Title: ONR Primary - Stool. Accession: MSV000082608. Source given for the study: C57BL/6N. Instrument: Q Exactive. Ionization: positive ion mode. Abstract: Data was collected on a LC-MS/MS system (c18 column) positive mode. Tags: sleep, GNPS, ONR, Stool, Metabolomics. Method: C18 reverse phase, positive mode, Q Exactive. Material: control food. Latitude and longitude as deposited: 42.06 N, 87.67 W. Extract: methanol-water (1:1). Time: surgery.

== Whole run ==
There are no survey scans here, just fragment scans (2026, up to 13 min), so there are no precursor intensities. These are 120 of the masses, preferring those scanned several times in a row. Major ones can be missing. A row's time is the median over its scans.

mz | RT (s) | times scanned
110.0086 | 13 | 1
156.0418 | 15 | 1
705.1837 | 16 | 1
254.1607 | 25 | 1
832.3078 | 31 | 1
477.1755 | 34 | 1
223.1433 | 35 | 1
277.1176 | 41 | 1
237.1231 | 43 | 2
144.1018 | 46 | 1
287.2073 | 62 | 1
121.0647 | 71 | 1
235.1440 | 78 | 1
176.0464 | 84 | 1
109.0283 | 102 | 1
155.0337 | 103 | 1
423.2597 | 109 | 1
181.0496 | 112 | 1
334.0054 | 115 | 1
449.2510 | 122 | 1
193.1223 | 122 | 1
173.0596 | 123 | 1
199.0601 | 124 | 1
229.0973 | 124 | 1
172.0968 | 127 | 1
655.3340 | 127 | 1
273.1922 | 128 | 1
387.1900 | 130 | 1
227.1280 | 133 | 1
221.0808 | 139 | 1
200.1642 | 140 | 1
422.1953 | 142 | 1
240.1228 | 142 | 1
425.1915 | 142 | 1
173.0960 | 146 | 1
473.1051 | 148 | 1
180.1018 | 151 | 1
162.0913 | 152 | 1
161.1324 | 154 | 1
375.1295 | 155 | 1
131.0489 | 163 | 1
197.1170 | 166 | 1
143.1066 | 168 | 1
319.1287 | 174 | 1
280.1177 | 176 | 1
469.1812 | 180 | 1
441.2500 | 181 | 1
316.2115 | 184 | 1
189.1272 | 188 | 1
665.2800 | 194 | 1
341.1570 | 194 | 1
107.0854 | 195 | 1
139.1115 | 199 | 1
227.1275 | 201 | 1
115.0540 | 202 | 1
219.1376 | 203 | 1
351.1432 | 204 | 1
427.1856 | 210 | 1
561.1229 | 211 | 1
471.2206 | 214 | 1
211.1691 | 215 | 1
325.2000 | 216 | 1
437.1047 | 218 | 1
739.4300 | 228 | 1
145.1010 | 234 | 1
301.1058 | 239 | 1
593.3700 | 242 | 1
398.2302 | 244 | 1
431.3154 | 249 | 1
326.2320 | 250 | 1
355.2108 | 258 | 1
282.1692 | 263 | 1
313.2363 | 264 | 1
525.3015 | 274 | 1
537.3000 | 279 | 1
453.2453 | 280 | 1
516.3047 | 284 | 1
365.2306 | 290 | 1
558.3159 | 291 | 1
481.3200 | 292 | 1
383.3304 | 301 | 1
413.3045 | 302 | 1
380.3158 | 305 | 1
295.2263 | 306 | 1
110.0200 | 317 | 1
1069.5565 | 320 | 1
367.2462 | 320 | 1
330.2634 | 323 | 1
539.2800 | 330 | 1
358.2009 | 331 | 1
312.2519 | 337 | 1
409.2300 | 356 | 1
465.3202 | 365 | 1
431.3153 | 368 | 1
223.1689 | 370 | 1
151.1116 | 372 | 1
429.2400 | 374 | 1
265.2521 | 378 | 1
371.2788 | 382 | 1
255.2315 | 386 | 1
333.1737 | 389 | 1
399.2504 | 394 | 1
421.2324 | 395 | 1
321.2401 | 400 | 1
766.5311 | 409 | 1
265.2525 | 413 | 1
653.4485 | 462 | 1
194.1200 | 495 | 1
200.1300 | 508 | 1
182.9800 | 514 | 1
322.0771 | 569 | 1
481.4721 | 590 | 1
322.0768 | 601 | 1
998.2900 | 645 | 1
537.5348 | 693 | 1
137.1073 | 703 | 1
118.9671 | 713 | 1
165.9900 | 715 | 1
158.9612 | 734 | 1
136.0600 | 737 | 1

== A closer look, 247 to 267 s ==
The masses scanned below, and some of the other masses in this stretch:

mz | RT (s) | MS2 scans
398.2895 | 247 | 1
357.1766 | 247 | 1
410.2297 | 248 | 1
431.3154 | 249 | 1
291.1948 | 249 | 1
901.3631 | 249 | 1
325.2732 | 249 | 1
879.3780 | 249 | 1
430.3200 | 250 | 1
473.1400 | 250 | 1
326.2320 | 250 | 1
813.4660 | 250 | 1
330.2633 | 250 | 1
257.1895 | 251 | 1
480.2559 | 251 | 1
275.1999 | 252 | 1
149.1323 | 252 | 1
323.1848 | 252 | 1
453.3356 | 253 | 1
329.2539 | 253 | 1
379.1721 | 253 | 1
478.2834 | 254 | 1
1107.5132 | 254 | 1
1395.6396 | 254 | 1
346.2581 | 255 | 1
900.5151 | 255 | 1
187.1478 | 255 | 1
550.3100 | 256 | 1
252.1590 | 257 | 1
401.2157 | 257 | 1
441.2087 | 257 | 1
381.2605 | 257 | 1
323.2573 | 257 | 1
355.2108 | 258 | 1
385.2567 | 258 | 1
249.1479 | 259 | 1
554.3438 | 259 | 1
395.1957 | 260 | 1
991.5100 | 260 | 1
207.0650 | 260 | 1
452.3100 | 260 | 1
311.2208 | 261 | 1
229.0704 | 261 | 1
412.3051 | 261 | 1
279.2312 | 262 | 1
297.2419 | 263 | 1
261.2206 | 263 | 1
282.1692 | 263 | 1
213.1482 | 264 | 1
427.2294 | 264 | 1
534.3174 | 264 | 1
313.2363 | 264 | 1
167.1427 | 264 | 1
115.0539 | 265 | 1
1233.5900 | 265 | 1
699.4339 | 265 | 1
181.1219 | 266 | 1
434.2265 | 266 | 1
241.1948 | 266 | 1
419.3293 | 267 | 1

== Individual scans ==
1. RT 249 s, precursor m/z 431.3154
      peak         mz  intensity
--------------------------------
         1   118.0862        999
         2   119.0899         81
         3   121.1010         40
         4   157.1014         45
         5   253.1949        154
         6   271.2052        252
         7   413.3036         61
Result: Tentative composition C27H43O4+. A better scan would help confirm this. Much of the strong signal is not assigned to this ion.

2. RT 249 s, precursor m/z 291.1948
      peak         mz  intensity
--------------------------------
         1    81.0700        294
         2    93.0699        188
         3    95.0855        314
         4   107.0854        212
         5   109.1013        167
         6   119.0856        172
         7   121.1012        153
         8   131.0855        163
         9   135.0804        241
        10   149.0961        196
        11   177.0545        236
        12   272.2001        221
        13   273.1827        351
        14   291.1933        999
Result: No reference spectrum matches. No confident formula. Small ions: 149.0961 C10H13O+, 135.0804 C9H11O+, 107.0854 C8H11+, 95.0855 C7H11+, 81.0700 C6H9+.

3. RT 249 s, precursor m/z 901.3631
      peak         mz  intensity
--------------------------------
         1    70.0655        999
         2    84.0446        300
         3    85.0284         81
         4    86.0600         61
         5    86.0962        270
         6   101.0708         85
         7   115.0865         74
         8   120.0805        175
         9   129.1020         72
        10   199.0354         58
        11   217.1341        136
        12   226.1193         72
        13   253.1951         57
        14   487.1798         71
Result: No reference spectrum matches. No confident formula. Small ions: 120.0805 C8H10N+, 101.0708 C4H9N2O+, 86.0962 C5H12N+, 84.0446 C4H6NO+, 70.0655 C4H8N+.

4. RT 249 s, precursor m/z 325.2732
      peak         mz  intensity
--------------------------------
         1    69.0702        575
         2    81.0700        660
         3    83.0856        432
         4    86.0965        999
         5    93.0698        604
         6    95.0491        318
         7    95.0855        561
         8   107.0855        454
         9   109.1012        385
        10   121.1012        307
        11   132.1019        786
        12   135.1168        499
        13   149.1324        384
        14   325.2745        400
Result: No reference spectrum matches. No confident formula. Small ions: 95.0855 C7H11+, 93.0698 C7H9+, 86.0965 C5H12N+, 81.0700 C6H9+, 69.0702 C5H9+.

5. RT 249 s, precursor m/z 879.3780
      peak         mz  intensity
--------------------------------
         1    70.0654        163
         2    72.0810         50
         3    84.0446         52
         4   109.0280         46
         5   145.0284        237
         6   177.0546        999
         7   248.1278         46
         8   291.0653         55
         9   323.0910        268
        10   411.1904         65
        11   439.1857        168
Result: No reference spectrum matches. No confident formula. Small ions: 84.0446 C4H6NO+, 72.0810 C4H10N+, 70.0654 C4H8N+.

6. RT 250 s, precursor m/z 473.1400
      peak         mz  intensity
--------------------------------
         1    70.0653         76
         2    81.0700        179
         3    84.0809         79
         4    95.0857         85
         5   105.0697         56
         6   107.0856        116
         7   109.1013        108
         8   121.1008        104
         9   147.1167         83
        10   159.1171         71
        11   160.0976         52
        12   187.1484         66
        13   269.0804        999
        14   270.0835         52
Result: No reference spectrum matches. Formula candidates: C19H25N2O12+ 0.63. If right, neutral C19H24N2O12, [M+H]+. Under C19H25N2O12+: assigned product ions: 269.0804 C16H13O4+, 107.0856 C8H11+, 81.0700 C6H9+.

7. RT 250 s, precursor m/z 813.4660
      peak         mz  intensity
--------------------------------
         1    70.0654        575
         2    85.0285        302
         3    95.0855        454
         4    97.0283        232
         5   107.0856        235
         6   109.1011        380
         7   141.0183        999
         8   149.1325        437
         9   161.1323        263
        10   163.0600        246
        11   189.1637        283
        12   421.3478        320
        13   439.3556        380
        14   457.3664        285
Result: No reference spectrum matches. No confident formula. Small ions: 149.1325 C11H17+, 141.0183 C6H5O4+, 109.1011 C8H13+, 95.0855 C7H11+, 70.0654 C4H8N+.

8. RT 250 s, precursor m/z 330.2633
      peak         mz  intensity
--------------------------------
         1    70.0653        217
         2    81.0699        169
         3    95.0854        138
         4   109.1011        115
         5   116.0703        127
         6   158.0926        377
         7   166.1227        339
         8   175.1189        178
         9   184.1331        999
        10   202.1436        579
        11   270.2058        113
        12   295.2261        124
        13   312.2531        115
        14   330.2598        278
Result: Assigned product ions: 202.1436 C10H20NO3+, 184.1331 C10H18NO2+, 166.1227 C10H16NO+. Ion C18H36NO4+, likely [M+H]+ of C18H35NO4; structure open.

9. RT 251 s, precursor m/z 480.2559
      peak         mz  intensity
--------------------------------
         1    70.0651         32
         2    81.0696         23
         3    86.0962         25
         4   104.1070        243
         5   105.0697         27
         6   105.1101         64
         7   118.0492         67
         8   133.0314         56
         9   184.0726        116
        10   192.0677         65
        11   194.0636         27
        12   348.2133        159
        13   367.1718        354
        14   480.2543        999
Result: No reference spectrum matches. No confident formula. Losses from the precursor: C5H8O4 to 348.2133. Small ions: 118.0492 C4H8NO3+, 105.0697 C8H9+, 104.1070 C5H14NO+, 86.0962 C5H12N+, 70.0651 C4H8N+.

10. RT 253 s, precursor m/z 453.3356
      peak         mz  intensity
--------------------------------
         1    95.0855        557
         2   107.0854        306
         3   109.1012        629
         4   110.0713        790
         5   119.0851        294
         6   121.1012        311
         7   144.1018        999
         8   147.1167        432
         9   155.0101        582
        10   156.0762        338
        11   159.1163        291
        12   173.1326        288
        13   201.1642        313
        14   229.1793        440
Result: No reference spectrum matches. No confident formula. Small ions: 147.1167 C11H15+, 144.1018 C7H14NO2+, 110.0713 C5H8N3+, 109.1012 C8H13+, 95.0855 C7H11+.

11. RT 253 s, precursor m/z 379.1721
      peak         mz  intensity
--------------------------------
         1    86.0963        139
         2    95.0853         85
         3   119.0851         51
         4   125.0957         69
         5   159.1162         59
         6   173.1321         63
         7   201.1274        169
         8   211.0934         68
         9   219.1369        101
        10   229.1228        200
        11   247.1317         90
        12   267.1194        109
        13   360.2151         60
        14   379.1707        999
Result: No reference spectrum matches. No confident formula. Small ions: 173.1321 C13H17+, 159.1162 C12H15+, 125.0957 C8H13O+, 95.0853 C7H11+, 86.0963 C5H12N+.

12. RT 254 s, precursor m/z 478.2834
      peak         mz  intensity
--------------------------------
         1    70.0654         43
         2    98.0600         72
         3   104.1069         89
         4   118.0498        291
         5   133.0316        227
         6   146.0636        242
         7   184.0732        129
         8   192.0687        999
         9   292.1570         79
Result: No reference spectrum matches. Formula candidates: C23H44NO7S+ 0.10. Small ions: 118.0498 C4H8NO3+, 104.1069 C5H14NO+, 98.0600 C5H8NO+.

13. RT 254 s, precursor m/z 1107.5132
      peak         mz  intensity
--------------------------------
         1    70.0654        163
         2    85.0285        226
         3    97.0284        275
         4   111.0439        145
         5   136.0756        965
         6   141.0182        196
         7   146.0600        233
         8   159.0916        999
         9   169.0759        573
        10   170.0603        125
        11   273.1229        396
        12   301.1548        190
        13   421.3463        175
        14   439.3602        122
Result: Fragment formulas: 169.0759 C11H9N2+, 159.0916 C10H11N2+, 136.0756 C8H10NO+. Tentative composition C56H71N10O14+.

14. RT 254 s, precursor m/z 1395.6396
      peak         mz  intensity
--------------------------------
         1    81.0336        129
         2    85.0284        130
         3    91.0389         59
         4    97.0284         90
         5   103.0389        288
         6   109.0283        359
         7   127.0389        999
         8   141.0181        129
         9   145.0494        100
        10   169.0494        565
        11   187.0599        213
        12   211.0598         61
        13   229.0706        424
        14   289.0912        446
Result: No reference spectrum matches. No confident formula. Small ions: 169.0494 C8H9O4+, 127.0389 C6H7O3+, 109.0283 C6H5O2+, 103.0389 C4H7O3+, 85.0284 C4H5O2+.

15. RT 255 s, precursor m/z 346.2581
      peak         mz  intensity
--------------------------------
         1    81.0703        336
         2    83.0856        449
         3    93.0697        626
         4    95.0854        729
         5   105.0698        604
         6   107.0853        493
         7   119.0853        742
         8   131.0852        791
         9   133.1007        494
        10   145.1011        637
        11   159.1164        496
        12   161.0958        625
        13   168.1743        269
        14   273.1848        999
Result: Fragments: 131.0852 C10H11+, 119.0853 C9H11+. Tentative composition C18H36NO5+.

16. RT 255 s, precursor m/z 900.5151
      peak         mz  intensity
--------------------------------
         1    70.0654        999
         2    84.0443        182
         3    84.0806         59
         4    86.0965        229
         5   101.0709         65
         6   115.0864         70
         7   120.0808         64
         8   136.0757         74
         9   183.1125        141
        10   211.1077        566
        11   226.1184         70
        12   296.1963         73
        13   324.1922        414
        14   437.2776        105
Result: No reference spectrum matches. No confident formula. Small ions: 136.0757 C8H10NO+, 115.0864 C5H11N2O+, 86.0965 C5H12N+, 84.0443 C4H6NO+, 70.0654 C4H8N+.

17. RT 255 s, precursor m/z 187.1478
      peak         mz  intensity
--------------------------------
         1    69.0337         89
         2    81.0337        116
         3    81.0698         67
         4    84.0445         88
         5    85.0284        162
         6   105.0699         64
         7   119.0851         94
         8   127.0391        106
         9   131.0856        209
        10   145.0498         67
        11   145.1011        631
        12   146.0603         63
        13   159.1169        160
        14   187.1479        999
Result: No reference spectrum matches. No confident formula. Losses from the precursor: C2H4 to 159.1169, C3H6 to 145.1011, C4H8 to 131.0856, C5H8 to 119.0851. Small ions: 159.1169 C12H15+, 145.1011 C11H13+, 131.0856 C10H11+, 119.0851 C9H11+, 81.0698 C6H9+.

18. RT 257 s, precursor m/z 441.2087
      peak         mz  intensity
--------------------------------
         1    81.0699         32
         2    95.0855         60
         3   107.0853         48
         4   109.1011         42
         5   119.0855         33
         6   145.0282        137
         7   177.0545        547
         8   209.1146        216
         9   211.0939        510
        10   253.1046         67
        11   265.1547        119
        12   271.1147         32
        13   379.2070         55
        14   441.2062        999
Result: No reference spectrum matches. No confident formula. Small ions: 119.0855 C9H11+, 109.1011 C8H13+, 107.0853 C8H11+, 95.0855 C7H11+, 81.0699 C6H9+.

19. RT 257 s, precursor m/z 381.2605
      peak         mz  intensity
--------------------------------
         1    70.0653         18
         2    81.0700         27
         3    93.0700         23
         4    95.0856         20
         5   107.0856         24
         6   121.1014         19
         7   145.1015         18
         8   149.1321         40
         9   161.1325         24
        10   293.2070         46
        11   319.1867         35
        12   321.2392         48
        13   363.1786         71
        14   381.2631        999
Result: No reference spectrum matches. No confident formula. Losses from the precursor: C2H4O2 to 321.2392. Small ions: 161.1325 C12H17+, 149.1321 C11H17+, 107.0856 C8H11+, 93.0700 C7H9+, 81.0700 C6H9+.

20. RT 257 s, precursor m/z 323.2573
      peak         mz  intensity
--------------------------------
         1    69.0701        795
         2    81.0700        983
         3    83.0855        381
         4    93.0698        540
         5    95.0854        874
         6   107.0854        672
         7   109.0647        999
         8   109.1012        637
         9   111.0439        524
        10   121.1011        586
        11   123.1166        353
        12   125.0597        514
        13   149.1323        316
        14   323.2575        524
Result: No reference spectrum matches. No confident formula. Small ions: 109.0647 C7H9O+, 107.0854 C8H11+, 95.0854 C7H11+, 81.0700 C6H9+, 69.0701 C5H9+.

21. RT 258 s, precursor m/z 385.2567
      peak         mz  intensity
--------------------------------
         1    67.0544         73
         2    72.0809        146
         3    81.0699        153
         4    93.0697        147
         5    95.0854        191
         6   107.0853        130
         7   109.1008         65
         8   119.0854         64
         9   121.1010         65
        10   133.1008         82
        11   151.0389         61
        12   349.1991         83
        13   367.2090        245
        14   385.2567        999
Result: Tentative composition C21H37O6+. A better scan would help confirm this.

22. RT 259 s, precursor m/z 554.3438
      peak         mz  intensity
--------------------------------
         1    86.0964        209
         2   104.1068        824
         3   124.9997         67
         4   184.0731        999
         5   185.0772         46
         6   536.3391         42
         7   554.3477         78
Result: Peaks explained: 184.0731 C5H15NO4P+, 124.9997 C2H6O4P+, 104.1068 C5H14NO+, 86.0964 C5H12N+. A weak lead: PC 18:0;O, C26H52NO9P, [M+H]+.

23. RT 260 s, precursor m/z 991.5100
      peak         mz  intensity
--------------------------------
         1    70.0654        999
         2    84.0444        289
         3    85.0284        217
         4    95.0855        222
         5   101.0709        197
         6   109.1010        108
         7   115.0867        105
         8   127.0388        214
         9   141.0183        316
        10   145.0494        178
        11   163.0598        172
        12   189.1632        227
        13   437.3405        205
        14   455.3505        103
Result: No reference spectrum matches. No confident formula. Small ions: 141.0183 C6H5O4+, 95.0855 C7H11+, 85.0284 C4H5O2+, 84.0444 C4H6NO+, 70.0654 C4H8N+.

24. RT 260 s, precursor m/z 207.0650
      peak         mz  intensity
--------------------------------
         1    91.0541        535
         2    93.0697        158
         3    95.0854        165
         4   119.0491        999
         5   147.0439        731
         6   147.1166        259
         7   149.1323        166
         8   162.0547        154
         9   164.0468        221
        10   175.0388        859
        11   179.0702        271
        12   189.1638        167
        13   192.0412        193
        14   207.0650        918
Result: Fragments: 175.0388 C10H7O3+, 147.0439 C9H7O2+, 119.0491 C8H7O+. Likely Sinapic acid, COc1cc(C=CC(=O)O)cc(OC)c1O (C11H12O5, [M+H-H2O]+). Likely class: Cinnamic acids and derivatives.
Ranked candidates for C11H12O5 [M+H-H2O]+:
Sinapic acid, COc1cc(C=CC(=O)O)cc(OC)c1O 81%
none of these 19%

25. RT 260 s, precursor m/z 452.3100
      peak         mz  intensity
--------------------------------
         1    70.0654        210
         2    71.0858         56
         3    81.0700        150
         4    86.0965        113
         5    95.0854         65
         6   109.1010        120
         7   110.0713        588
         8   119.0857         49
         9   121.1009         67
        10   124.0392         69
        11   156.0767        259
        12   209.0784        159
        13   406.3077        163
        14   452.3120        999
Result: Ion C24H42N3O5+, likely [M+H]+ of C24H41N3O5; structure open. A better scan would help confirm this.
Ranked candidates for C24H41N3O5 [M+H]+:
O=C(O)CCCCCCCCCCCCCCCCC(=O)NC(Cc1cnc[nH]1)C(=O)O (in silico) 15%
none of these 85%

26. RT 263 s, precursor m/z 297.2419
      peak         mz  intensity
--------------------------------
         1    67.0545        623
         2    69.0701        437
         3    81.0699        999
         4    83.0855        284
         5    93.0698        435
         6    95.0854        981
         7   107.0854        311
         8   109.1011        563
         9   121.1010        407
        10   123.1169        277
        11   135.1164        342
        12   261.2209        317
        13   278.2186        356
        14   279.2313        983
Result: Assigned ions: 279.2313 C18H31O2+, 95.0854 C7H11+, 81.0699 C6H9+. A weak lead: FA 18:1;O2, C18H34O4, [M+H-H2O]+.

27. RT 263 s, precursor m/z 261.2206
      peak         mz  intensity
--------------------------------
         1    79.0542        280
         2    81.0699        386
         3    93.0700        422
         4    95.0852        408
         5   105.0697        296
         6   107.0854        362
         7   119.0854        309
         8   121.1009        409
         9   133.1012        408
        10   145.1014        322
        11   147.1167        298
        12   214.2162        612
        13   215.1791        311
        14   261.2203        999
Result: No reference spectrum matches. No confident formula. Losses from the precursor: C2H6O to 215.1791. Small ions: 133.1012 C10H13+, 121.1009 C9H13+, 95.0852 C7H11+, 93.0700 C7H9+, 81.0699 C6H9+.

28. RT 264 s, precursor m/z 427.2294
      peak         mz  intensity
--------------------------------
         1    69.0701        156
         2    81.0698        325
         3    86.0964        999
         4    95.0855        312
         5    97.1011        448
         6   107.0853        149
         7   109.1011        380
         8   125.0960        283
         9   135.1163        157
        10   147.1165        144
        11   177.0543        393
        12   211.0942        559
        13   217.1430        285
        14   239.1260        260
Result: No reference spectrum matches. No confident formula. Small ions: 109.1011 C8H13+, 97.1011 C7H13+, 95.0855 C7H11+, 86.0964 C5H12N+, 81.0698 C6H9+.

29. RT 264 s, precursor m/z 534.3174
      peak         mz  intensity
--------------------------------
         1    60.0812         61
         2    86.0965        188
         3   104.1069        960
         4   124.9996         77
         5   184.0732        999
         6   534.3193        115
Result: Fragment formulas: 184.0732 C5H15NO4P+, 104.1069 C5H14NO+, 86.0965 C5H12N+. Likely the lipid PC 18:2 (C26H48NO8P, [M+H]+).

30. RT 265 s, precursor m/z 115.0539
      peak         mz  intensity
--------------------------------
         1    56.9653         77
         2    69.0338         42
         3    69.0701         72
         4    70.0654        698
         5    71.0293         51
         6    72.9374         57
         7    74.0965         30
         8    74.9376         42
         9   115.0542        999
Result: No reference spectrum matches. No confident formula.

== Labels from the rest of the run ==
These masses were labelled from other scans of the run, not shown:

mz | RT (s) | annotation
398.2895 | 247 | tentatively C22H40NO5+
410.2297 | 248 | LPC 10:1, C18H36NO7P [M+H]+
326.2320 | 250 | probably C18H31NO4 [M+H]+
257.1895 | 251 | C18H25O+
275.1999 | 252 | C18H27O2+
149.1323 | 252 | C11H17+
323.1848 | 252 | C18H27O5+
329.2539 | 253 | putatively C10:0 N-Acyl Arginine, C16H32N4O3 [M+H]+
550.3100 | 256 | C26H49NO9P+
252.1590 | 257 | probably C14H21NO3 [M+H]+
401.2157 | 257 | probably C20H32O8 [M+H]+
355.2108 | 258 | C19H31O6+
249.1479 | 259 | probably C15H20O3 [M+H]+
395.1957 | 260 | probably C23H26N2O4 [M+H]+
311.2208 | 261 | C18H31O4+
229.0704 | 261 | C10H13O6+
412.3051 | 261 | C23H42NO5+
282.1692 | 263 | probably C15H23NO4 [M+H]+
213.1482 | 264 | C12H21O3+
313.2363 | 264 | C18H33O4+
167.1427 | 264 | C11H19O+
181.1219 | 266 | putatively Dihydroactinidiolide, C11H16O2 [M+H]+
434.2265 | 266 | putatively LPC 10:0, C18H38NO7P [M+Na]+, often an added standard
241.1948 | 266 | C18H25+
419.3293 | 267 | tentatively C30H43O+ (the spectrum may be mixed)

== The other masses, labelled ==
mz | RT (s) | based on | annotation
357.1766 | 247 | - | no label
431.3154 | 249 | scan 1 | tentatively C27H43O4+ (the spectrum may be mixed)
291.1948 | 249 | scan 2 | no label
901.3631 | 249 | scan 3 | no label
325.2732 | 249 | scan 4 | no label
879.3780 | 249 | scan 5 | no label
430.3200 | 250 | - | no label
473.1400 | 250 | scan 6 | no label
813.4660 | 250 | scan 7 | no label
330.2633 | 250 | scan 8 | probably C18H35NO4 [M+H]+
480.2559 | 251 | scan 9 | no label
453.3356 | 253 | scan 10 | no label
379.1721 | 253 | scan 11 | no label
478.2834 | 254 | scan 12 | no label
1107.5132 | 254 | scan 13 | tentatively C56H71N10O14+
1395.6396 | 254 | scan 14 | no label
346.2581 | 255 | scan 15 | tentatively C18H36NO5+
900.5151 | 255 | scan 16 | no label
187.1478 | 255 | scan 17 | no label
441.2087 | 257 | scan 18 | no label
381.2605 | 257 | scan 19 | no label
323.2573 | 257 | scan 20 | no label
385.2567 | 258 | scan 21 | tentatively C21H37O6+
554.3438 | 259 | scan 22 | tentatively PC 18:0;O, C26H52NO9P [M+H]+
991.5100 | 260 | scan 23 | no label
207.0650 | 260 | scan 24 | likely Sinapic acid, C11H12O5 [M+H-H2O]+
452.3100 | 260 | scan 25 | probably C24H41N3O5 [M+H]+
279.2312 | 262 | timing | probably [M+H-2H2O]+ of the molecule that gives 297.2419 (tentatively FA 18:1;O2)
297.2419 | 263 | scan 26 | tentatively FA 18:1;O2, C18H34O4 [M+H-H2O]+
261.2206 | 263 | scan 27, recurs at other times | no label (perhaps background, or a peak's tail)
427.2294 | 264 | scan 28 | no label
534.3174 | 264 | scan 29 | likely PC 18:2, C26H48NO8P [M+H]+
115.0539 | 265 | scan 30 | no label
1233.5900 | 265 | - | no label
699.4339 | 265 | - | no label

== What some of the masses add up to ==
- At 263 s, 2 masses probably come from one molecule, tentatively FA 18:1;O2 (C18H34O4): 297.2419 [M+H-H2O]+ and 279.2312 [M+H-2H2O]+.